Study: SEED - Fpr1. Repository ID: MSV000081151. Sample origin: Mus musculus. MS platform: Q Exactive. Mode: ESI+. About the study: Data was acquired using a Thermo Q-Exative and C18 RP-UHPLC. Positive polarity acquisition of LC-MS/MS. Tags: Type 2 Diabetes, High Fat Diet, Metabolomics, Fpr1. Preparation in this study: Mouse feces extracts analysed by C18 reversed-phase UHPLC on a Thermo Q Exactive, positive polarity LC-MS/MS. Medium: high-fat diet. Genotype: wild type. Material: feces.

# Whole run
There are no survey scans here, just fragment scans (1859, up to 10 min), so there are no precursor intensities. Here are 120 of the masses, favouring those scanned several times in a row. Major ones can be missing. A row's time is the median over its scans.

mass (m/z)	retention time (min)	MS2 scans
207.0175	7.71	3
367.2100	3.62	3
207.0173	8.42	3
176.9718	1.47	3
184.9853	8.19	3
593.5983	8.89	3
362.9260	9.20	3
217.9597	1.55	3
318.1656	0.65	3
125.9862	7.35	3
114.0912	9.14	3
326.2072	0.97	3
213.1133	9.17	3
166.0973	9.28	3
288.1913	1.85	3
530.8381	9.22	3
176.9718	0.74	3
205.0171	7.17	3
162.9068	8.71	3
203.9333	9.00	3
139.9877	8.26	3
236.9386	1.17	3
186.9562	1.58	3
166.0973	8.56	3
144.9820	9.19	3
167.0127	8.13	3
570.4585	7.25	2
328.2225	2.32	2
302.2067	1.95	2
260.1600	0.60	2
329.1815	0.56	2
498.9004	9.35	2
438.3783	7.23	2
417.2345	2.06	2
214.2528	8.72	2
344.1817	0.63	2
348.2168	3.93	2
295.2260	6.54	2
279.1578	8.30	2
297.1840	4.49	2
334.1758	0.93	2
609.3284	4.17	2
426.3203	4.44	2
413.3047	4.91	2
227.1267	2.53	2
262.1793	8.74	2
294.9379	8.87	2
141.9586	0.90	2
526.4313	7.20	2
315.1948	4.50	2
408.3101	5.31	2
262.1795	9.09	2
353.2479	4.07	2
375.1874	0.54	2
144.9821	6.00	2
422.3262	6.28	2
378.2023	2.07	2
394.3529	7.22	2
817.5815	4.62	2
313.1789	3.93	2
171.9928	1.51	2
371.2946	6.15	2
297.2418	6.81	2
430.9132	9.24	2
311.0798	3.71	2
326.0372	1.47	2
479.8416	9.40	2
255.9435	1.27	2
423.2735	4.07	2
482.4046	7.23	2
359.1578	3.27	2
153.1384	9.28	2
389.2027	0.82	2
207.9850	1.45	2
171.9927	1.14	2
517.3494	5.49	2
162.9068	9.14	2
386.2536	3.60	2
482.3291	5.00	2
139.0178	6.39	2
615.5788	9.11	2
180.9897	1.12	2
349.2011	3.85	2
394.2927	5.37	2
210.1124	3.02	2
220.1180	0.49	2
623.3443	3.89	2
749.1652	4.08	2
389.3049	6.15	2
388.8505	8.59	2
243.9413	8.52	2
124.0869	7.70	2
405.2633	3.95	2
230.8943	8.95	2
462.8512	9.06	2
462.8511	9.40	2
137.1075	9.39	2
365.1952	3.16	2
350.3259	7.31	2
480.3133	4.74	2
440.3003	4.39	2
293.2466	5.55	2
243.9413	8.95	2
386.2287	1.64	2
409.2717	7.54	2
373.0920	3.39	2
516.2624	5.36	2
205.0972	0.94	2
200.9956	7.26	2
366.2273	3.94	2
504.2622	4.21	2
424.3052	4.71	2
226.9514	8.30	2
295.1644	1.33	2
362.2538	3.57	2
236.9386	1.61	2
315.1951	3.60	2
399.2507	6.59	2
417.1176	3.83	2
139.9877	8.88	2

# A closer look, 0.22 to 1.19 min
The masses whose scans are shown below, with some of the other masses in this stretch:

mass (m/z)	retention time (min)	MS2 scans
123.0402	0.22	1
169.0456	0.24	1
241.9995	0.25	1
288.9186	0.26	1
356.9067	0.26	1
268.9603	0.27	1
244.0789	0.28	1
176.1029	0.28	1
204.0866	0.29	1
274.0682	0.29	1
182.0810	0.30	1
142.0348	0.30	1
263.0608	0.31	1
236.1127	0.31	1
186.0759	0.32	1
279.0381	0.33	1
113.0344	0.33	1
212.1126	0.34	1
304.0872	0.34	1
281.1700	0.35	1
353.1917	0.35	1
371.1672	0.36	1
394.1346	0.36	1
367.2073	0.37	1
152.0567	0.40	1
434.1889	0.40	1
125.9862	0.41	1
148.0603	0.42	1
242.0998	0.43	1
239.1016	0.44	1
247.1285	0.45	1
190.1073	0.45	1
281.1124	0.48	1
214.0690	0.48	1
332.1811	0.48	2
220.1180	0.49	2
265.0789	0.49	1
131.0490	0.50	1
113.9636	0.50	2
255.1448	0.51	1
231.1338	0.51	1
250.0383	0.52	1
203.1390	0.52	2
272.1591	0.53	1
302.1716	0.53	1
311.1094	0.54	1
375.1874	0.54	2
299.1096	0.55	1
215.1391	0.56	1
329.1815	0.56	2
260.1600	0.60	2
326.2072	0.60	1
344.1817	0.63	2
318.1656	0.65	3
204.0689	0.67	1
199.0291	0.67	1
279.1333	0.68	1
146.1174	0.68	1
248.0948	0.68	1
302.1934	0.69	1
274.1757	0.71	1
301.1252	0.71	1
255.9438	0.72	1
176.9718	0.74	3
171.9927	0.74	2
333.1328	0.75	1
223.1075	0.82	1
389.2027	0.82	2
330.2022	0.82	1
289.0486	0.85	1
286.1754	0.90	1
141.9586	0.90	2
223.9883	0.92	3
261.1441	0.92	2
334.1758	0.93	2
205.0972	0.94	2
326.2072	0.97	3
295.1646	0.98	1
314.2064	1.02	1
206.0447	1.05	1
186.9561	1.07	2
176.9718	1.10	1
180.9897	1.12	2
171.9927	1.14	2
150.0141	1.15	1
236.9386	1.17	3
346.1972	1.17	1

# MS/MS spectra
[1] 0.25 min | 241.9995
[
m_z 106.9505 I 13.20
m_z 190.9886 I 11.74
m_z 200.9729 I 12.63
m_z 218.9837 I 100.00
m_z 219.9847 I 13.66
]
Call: Reads as inorganic or metal-containing ion. (p = 0.80)

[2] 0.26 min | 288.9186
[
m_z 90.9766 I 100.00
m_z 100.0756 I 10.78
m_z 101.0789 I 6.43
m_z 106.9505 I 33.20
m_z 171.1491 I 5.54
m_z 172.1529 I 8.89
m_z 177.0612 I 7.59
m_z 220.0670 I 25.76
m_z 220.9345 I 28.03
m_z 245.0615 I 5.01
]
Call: Reads as inorganic or metal-containing ion. A better scan would help confirm this. (p = 0.73)

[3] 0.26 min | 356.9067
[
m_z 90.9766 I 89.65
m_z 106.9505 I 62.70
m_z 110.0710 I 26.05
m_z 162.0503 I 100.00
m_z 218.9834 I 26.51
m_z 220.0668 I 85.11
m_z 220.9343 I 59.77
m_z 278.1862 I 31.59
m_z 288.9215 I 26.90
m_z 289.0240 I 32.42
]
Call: Reads as inorganic or metal-containing ion. A better scan would help confirm this. (p = 0.54)

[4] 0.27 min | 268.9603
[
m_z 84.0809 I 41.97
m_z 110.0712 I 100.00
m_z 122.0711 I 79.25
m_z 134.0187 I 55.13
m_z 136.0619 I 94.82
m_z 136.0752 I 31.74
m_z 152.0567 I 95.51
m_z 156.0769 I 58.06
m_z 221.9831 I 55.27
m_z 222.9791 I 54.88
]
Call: No annotation.

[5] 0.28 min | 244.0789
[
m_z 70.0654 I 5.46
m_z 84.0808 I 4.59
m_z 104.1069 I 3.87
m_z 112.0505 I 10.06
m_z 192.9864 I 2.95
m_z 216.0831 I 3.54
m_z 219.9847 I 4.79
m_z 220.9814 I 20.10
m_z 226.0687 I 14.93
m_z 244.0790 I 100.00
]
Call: Composition C8H15NNaO6+; not identified further. A better scan would help confirm this.

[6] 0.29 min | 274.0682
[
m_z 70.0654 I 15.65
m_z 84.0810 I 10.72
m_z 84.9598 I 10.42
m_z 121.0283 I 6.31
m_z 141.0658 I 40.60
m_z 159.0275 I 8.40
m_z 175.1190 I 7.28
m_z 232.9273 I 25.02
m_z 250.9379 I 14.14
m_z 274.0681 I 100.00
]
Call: Composition C9H17KNO6+; not identified further. This ion alone may not settle the call.

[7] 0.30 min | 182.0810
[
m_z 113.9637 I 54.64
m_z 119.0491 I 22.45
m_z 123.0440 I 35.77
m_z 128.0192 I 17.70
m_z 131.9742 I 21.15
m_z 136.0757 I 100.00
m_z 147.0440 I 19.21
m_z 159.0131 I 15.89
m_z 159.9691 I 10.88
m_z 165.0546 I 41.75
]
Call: Likely Tyrosine, NC(Cc1ccc(O)cc1)C(=O)O (C9H11NO3, [M+H]+). (p = 0.76).
Fragment ions:
165.0546 C9H9O3+ (NH3 lost)
147.0440 C9H7O2+ (H2O + NH3 lost)
136.0757 C8H10NO+ tyrosine immonium
123.0440 C7H7O2+ (C2H5NO lost)
119.0491 C8H7O+ (CH5NO2 lost)
Structure candidates for C9H11NO3 [M+H]+, most likely first:
Tyrosine, NC(Cc1ccc(O)cc1)C(=O)O: 76%
something else: 24%

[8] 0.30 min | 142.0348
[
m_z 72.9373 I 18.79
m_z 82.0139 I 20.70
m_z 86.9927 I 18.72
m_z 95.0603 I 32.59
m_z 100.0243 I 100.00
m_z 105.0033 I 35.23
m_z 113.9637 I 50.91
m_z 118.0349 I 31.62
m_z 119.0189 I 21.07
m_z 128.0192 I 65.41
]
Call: Probably not a sample metabolite as such: magnesium adduct ion, MgC4H8NO3+. A better scan would help confirm this. (p = 0.69)

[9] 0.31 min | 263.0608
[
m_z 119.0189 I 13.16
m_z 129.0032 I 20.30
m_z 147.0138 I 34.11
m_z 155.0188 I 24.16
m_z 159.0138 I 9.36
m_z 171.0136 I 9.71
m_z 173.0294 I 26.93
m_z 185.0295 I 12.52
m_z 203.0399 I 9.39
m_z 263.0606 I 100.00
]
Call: Losses from the precursor: C2H4O2 to 203.0399.

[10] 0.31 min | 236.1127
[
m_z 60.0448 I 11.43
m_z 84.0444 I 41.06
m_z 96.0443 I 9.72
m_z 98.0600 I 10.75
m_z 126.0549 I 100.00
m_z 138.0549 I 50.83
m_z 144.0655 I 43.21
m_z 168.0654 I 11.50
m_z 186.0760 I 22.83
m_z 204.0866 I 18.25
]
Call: [M+H]+ of C9H17NO6; probably Methyl 2-acetamido-2-deoxy-glucopyranoside, COC1OC(CO)C(O)C(O)C1NC(C)=O or a near isomer. (p = 0.84). Class: Organooxygen compounds.
Fragment ions:
204.0866 C8H14NO5+ (CH4O lost)
186.0760 C8H12NO4+
168.0654 C8H10NO3+
144.0655 C6H10NO3+ (C3H8O3 lost)
138.0549 C7H8NO2+
126.0549 C6H8NO2+
98.0600 C5H8NO+
96.0443 C5H6NO+
84.0444 C4H6NO+
60.0448 C2H6NO+
Structure candidates for C9H17NO6 [M+H]+, most likely first:
Methyl 2-acetamido-2-deoxy-glucopyranoside, COC1OC(CO)C(O)C(O)C1NC(C)=O: 30%
COC1OC(CO)C(O)C(NC(C)=O)C1O: 4%
COC1OC(C(O)CO)C(O)C1NC(C)=O: 3%
something else: 63%

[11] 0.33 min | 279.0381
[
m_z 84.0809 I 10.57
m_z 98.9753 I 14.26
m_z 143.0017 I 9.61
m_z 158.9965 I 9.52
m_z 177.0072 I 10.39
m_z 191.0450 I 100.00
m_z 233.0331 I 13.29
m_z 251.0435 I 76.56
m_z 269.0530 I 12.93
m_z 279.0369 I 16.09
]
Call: Probably not a sample metabolite as such: calcium adduct ion, CaC8H15O8+. (p = 0.55)

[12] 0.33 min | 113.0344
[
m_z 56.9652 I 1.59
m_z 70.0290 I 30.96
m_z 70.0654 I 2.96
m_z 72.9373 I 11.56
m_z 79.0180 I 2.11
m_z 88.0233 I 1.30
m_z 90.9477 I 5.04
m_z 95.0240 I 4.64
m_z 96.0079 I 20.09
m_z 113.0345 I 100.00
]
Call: [M+H]+ of Uracil (C4H4N2O2); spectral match. O=c1cc[nH]c(=O)[nH]1. Belongs to Organoheterocyclic compounds / Diazines.
Fragment ions:
113.0345 precursor
96.0079 C4H2NO2+ (NH3 lost)
95.0240 C4H3N2O+ (H2O lost)
70.0290 C3H4NO+ (HNCO lost)

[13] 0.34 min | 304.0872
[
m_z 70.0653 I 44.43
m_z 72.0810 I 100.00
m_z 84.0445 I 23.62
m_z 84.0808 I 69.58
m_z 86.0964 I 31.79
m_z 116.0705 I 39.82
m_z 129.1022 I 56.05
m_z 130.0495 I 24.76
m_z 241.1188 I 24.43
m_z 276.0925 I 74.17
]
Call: Losses from the precursor: CO to 276.0925. Fragments with one fitting formula: 86.0964 C5H12N+, 84.0808 C5H10N+, 84.0445 C4H6NO+, 72.0810 C4H10N+, 70.0653 C4H8N+. Commonly read as 86.0964 (leucine or isoleucine immonium), 84.0808 (lysine or pipecolate immonium), 84.0445 (glutamate or glutamine fragment), though other structures fit. Tentative formulas, best first: C11H19N3O3PS+ 0.34.

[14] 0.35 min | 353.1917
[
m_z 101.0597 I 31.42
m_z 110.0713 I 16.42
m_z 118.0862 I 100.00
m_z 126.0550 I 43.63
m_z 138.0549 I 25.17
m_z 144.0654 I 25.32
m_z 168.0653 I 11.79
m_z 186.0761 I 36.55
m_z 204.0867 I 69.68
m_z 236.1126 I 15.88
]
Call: Fragments with one fitting formula: 144.0654 C6H10NO3+, 138.0549 C7H8NO2+, 126.0550 C6H8NO2+, 118.0862 C5H12NO2+, 110.0713 C5H8N3+, 101.0597 C5H9O2+. Commonly read as 110.0713 (histidine immonium), though other structures fit. Tentative formulas, best first: C14H29N2O8+ 0.36.

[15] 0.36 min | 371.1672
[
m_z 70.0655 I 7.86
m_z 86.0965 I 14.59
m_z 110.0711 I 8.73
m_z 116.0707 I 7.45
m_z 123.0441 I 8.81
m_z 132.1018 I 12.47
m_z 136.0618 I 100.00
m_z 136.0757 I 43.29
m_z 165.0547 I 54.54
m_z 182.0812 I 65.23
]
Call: Fragments with one fitting formula: 136.0757 C8H10NO+, 136.0618 C5H6N5+, 132.1018 C6H14NO2+, 123.0441 C7H7O2+, 116.0707 C5H10NO2+, 110.0711 C5H8N3+, 86.0965 C5H12N+, 70.0655 C4H8N+. Commonly read as 136.0757 (tyrosine immonium), 136.0618 (protonated adenine), though other structures fit. Tentative formulas, best first: C14H23N6O6+ 0.23.

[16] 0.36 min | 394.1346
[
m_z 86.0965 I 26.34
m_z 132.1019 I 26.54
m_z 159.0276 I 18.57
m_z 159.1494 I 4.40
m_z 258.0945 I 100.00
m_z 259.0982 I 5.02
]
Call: Fragments with one fitting formula: 132.1019 C6H14NO2+, 86.0965 C5H12N+. Commonly read as 86.0965 (leucine or isoleucine immonium), though other structures fit.

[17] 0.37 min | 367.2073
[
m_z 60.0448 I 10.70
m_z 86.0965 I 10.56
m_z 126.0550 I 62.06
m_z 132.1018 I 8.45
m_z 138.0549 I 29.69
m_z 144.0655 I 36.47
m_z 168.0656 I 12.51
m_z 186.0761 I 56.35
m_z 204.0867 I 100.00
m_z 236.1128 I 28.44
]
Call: Fragments with one fitting formula: 144.0655 C6H10NO3+, 138.0549 C7H8NO2+, 132.1018 C6H14NO2+, 126.0550 C6H8NO2+, 86.0965 C5H12N+, 60.0448 C2H6NO+. Tentative formulas, best first: C15H31N2O8+ 0.30.

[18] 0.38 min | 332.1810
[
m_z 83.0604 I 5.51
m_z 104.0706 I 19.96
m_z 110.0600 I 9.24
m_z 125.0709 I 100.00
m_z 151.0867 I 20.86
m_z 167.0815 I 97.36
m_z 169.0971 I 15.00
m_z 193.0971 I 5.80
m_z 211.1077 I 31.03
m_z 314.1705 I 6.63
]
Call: Likely formula C14H25N3O6 ([M+H]+, ion C14H26N3O6+). (p = 0.74).
Fragment ions:
314.1705 C14H24N3O5+ (H2O lost)
211.1077 C10H15N2O3+
169.0971 C8H13N2O2+
167.0815 C8H11N2O2+
151.0867 C8H11N2O+
125.0709 C6H9N2O+
110.0600 C6H8NO+
104.0706 C4H10NO2+
83.0604 C4H7N2+

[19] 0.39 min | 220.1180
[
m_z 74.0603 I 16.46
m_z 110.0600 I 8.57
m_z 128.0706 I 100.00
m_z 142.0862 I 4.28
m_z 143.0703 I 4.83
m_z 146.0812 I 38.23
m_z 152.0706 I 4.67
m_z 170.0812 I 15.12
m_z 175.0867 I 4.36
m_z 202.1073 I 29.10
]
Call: Likely formula C9H17NO5 ([M+H]+, ion C9H18NO5+). (p = 0.97). Class: Organooxygen compounds.
Fragment ions:
202.1073 C9H16NO4+ (H2O lost)
170.0812 C8H12NO3+
152.0706 C8H10NO2+
146.0812 C6H12NO3+ (C3H6O2 lost)
143.0703 C7H11O3+ (C2H7NO2 lost)
142.0862 C7H12NO2+ (C2H6O3 lost)
128.0706 C6H10NO2+ (C3H8O3 lost)
110.0600 C6H8NO+
74.0603 C3H8NO+

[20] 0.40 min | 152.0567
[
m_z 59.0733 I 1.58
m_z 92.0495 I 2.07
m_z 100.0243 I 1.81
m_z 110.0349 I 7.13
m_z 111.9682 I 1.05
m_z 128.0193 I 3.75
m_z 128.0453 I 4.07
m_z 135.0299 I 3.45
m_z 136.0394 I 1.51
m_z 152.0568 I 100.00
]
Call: Composition C5H6N5O+; not identified further.

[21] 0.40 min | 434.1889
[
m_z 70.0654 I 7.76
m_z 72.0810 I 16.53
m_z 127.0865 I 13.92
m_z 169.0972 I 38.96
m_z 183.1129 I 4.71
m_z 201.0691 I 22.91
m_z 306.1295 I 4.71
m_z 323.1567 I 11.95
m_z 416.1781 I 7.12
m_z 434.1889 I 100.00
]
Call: Likely formula C17H31N5O4S2 ([M+H]+, ion C17H32N5O4S2+). (p = 0.87). Class: Carboxylic acids and derivatives.
Fragment ions:
434.1889 precursor
416.1781 C17H30N5O3S2+ (H2O lost)
323.1567 C12H27N4O2S2+
306.1295 C12H24N3O2S2+
183.1129 C9H15N2O2+
169.0972 C8H13N2O2+
127.0865 C6H11N2O+
72.0810 C4H10N+
70.0654 C4H8N+

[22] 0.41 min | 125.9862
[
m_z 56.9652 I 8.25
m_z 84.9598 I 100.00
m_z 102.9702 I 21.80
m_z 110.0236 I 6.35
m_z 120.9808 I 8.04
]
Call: Probably not a sample metabolite as such: calcium adduct ion, CaC3H4NO2+. (p = 0.65)

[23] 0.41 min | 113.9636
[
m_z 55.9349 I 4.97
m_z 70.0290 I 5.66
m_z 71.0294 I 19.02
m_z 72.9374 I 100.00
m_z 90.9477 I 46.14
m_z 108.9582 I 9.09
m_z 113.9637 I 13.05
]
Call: Probably not a sample metabolite as such: iron adduct ion, FeC2H4NO+. (p = 0.97)

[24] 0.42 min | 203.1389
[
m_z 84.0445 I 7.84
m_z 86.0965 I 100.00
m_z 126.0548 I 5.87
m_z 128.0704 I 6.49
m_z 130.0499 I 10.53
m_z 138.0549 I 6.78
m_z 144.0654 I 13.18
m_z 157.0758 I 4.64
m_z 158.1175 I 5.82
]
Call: Likely formula C9H18N2O3 ([M+H]+, ion C9H19N2O3+). (p = 0.88).
Fragment ions:
158.1175 C8H16NO2+ (CH3NO lost)
144.0654 C6H10NO3+ (C3H9N lost)
130.0499 C5H8NO3+ (C4H11N lost)
128.0704 C6H10NO2+ (C3H9NO lost)
126.0548 C6H8NO2+
86.0965 C5H12N+
84.0445 C4H6NO+

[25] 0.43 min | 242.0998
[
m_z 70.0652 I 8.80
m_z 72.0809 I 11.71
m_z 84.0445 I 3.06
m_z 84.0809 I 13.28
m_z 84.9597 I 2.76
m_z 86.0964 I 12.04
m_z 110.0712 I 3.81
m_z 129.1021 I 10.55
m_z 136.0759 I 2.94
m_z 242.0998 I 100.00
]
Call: Elutes with scan 19, and together they fit one molecule, C9H17NO5, as [M+H]+ there and [M+Na]+ here. Tentatively pantothenic acid, CC(C)(CO)C(O)C(=O)NCCC(=O)O (C9H17NO5, [M+Na]+). A better scan would help confirm this. (p = 0.66).
Fragment ions:
242.0998 precursor
136.0759 C8H10NO+
86.0964 C5H12N+
84.0809 C5H10N+
84.0445 C4H6NO+
72.0809 C4H10N+
70.0652 C4H8N+
Structure candidates for C9H17NO5 [M+Na]+, most likely first:
pantothenic acid, CC(C)(CO)C(O)C(=O)NCCC(=O)O: 66%
something else: 34%

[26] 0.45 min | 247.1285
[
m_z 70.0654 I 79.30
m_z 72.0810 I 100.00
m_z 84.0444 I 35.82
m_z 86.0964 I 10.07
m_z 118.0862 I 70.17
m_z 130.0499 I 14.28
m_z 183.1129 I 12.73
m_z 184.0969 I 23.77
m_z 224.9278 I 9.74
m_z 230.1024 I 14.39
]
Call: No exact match. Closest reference: Gamma-Glutamylalanine, CC(NC(=O)CCC(N)C(=O)O)C(=O)O ([M+H]+ 219.0975), shifted by +28.0313 (+C2H4). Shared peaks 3, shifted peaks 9. Ion C10H19N2O5+, neutral C10H18N2O5. Treat the relationship as a lead only.
Fragment ions:
230.1024 C10H16NO5+ (NH3 lost)
184.0969 C9H14NO3+ (CH5NO2 lost)
183.1129 C9H15N2O2+ (CH2O2 + H2O lost)
130.0499 C5H8NO3+
118.0862 C5H12NO2+
84.0444 C4H6NO+
72.0810 C4H10N+
70.0654 C4H8N+

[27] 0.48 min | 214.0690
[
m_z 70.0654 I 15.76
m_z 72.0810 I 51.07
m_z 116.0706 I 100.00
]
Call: Fragments with one fitting formula: 116.0706 C5H10NO2+, 72.0810 C4H10N+, 70.0654 C4H8N+. Commonly read as 70.0654 (proline immonium), though other structures fit.

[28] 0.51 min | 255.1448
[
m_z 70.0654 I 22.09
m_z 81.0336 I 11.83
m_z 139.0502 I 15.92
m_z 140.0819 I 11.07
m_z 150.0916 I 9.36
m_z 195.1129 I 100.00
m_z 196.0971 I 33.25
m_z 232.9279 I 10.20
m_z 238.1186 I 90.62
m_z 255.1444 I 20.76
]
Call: Likely formula C11H18N4O3 ([M+H]+, ion C11H19N4O3+). (p = 0.76).
Fragment ions:
255.1444 precursor
238.1186 C11H16N3O3+ (NH3 lost)
196.0971 C10H14NO3+ (CH5N3 lost)
195.1129 C10H15N2O2+ (CH4N2O lost)
150.0916 C9H12NO+
140.0819 C6H10N3O+
139.0502 C6H7N2O2+
81.0336 C5H5O+
70.0654 C4H8N+
Structure candidates for C11H18N4O3 [M+H]+, most likely first:
NC(=O)NCCCC1NC(=O)C2CCCN2C1=O (in silico): 20%
something else: 80%

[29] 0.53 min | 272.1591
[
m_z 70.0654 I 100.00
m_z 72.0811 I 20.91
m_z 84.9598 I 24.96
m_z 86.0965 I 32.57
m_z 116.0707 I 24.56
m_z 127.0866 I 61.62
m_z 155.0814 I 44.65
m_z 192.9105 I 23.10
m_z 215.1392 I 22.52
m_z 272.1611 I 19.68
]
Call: Likely formula C12H21N3O4 ([M+H]+, ion C12H22N3O4+). (p = 0.94). Class: Polypeptides.
Fragment ions:
272.1611 precursor
215.1392 C10H19N2O3+ (C2H3NO lost)
155.0814 C7H11N2O2+
127.0866 C6H11N2O+
116.0707 C5H10NO2+
86.0965 C5H12N+
72.0811 C4H10N+
70.0654 C4H8N+

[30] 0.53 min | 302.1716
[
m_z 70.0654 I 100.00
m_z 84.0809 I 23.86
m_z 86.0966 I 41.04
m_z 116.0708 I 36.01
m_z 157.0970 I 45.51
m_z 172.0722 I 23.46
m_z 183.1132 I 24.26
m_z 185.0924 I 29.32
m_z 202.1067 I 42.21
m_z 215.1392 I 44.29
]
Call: Likely formula C13H23N3O5 ([M+H]+, ion C13H24N3O5+). (p = 0.90). Class: Carboxylic acids and derivatives.
Fragment ions:
215.1392 C10H19N2O3+ (C3H5NO2 lost)
202.1067 C9H16NO4+
185.0924 C8H13N2O3+
183.1132 C9H15N2O2+
172.0722 C6H10N3O3+
157.0970 C7H13N2O2+
116.0708 C5H10NO2+
86.0966 C5H12N+
84.0809 C5H10N+
70.0654 C4H8N+

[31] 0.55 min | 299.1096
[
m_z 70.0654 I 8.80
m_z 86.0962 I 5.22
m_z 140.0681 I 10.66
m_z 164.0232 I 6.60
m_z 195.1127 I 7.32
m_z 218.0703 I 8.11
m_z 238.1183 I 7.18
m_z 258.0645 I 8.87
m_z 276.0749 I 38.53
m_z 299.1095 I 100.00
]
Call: Elutes with scan 28, and together they fit one molecule, C11H18N4O3, as [M+H]+ there and [M+2Na-H]+ here. Without that clue: Fragments with one fitting formula: 86.0962 C5H12N+, 70.0654 C4H8N+. Commonly read as 70.0654 (proline immonium), though other structures fit.

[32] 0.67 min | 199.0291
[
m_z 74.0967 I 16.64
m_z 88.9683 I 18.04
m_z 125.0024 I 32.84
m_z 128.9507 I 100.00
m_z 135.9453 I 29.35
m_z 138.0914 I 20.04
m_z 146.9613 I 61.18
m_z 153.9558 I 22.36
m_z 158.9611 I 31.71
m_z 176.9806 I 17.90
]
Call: Reads as inorganic or metal-containing ion. (p = 0.80)

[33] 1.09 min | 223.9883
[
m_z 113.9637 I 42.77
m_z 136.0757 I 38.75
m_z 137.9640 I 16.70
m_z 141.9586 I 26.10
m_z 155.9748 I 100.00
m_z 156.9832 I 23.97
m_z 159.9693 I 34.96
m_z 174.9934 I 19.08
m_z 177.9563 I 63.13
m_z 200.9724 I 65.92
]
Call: Reads as inorganic or metal-containing ion. (p = 0.80)

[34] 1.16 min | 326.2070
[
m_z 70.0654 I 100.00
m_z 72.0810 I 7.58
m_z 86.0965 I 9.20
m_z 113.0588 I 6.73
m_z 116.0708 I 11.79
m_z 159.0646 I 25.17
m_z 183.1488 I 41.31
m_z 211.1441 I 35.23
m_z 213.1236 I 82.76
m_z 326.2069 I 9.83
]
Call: [M+H]+ of C16H27N3O4; a weak lead is Ile-Pro-Pro, CCC(C)C(N)C(=O)N1CCCC1C(=O)N1CCCC1C(=O)O or something close to it. (p = 0.55). Class: Polypeptides.
Fragment ions:
326.2069 precursor
213.1236 C10H17N2O3+
211.1441 C11H19N2O2+
183.1488 C10H19N2O+
159.0646 C7H11O4+
116.0708 C5H10NO2+
86.0965 C5H12N+
72.0810 C4H10N+
70.0654 C4H8N+

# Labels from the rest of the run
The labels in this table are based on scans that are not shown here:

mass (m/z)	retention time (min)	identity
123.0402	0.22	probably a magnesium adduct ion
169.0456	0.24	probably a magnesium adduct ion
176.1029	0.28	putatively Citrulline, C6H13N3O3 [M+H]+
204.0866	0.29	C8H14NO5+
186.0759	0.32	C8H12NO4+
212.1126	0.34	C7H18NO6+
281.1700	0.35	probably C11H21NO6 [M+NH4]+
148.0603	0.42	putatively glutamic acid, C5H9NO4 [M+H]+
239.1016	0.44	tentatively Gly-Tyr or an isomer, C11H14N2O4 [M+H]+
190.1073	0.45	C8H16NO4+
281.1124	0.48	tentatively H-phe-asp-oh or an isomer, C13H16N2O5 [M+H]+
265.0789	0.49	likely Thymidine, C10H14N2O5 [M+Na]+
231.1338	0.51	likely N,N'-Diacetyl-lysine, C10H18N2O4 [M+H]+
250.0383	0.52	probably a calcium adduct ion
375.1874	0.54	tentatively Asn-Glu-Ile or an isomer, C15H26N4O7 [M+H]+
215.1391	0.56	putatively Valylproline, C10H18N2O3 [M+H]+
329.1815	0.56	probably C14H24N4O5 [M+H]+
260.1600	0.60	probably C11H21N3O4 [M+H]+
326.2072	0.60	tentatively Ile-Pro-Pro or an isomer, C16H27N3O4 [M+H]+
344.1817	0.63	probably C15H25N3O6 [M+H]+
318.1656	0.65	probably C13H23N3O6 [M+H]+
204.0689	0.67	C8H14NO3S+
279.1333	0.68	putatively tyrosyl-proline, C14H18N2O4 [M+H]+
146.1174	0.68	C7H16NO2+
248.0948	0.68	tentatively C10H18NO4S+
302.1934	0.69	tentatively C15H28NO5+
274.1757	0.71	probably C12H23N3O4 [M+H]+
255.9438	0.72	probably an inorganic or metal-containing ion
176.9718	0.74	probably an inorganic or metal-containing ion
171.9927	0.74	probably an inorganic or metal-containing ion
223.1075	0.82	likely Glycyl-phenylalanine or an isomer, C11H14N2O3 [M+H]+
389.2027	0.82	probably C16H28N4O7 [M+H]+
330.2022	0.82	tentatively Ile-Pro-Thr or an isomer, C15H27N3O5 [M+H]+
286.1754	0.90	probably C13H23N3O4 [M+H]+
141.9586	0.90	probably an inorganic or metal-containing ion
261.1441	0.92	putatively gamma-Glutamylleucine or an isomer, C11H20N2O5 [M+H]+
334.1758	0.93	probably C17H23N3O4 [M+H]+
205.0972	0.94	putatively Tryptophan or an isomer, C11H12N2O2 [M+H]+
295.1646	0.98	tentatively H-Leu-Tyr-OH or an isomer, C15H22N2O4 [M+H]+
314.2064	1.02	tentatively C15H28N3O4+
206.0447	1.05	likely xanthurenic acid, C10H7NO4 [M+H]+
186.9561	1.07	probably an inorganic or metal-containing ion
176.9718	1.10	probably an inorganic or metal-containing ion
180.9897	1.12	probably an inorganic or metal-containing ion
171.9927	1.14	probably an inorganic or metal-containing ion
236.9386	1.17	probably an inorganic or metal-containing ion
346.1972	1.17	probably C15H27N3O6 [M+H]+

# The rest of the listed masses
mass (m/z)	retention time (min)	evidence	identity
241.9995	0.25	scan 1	probably an inorganic or metal-containing ion
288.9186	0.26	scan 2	probably an inorganic or metal-containing ion
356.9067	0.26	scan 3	probably an inorganic or metal-containing ion
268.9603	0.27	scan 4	not assigned
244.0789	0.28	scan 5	probably C8H15NNaO6+
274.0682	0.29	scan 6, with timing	probably [M+K]+ of the molecule that gives 236.1127 (likely Methyl 2-acetamido-2-deoxy-glucopyranoside or an isomer)
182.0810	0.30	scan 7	likely Tyrosine, C9H11NO3 [M+H]+
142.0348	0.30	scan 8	probably a magnesium adduct ion
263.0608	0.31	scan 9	not assigned
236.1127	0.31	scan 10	likely Methyl 2-acetamido-2-deoxy-glucopyranoside or an isomer, C9H17NO6 [M+H]+
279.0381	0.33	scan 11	probably a calcium adduct ion
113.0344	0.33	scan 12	putatively Uracil, C4H4N2O2 [M+H]+
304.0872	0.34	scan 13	not assigned
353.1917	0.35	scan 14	not assigned
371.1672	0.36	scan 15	not assigned
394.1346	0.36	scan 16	not assigned
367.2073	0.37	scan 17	not assigned
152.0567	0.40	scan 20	probably C5H6N5O+
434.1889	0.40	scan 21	probably C17H31N5O4S2 [M+H]+
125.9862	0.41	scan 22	probably a calcium adduct ion
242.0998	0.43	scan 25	tentatively pantothenic acid, C9H17NO5 [M+Na]+
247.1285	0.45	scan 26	probably C10H18N2O5 [M+H]+
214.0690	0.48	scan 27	not assigned
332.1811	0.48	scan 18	probably C14H25N3O6 [M+H]+
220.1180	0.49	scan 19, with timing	probably [M+H]+ of the molecule that gives 242.0998 (tentatively pantothenic acid)
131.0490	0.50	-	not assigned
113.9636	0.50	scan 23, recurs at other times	probably an iron adduct ion (perhaps background, or a peak's tail)
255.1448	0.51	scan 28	probably C11H18N4O3 [M+H]+
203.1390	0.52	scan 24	probably C9H18N2O3 [M+H]+
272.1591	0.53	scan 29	probably C12H21N3O4 [M+H]+
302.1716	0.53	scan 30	probably C13H23N3O5 [M+H]+
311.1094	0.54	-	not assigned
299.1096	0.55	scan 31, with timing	probably [M+2Na-H]+ of the molecule that gives 255.1448 (C11H18N4O3)
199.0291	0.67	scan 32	probably an inorganic or metal-containing ion
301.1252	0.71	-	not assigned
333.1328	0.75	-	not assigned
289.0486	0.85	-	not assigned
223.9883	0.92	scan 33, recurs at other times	probably an inorganic or metal-containing ion (perhaps background, or a peak's tail)
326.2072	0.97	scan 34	tentatively Ile-Pro-Pro or an isomer, C16H27N3O4 [M+H]+
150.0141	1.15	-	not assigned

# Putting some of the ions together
- At 0.31 min, 2 masses probably come from one molecule, likely Methyl 2-acetamido-2-deoxy-glucopyranoside or an isomer (C9H17NO6): 236.1127 [M+H]+ and 274.0682 [M+K]+.
- At 0.43 min, 2 masses probably come from one molecule, tentatively pantothenic acid (C9H17NO5): 242.0998 [M+Na]+ and 220.1180 [M+H]+.
- At 0.51 min, 2 masses probably come from one molecule, C11H18N4O3: 255.1448 [M+H]+ and 299.1096 [M+2Na-H]+.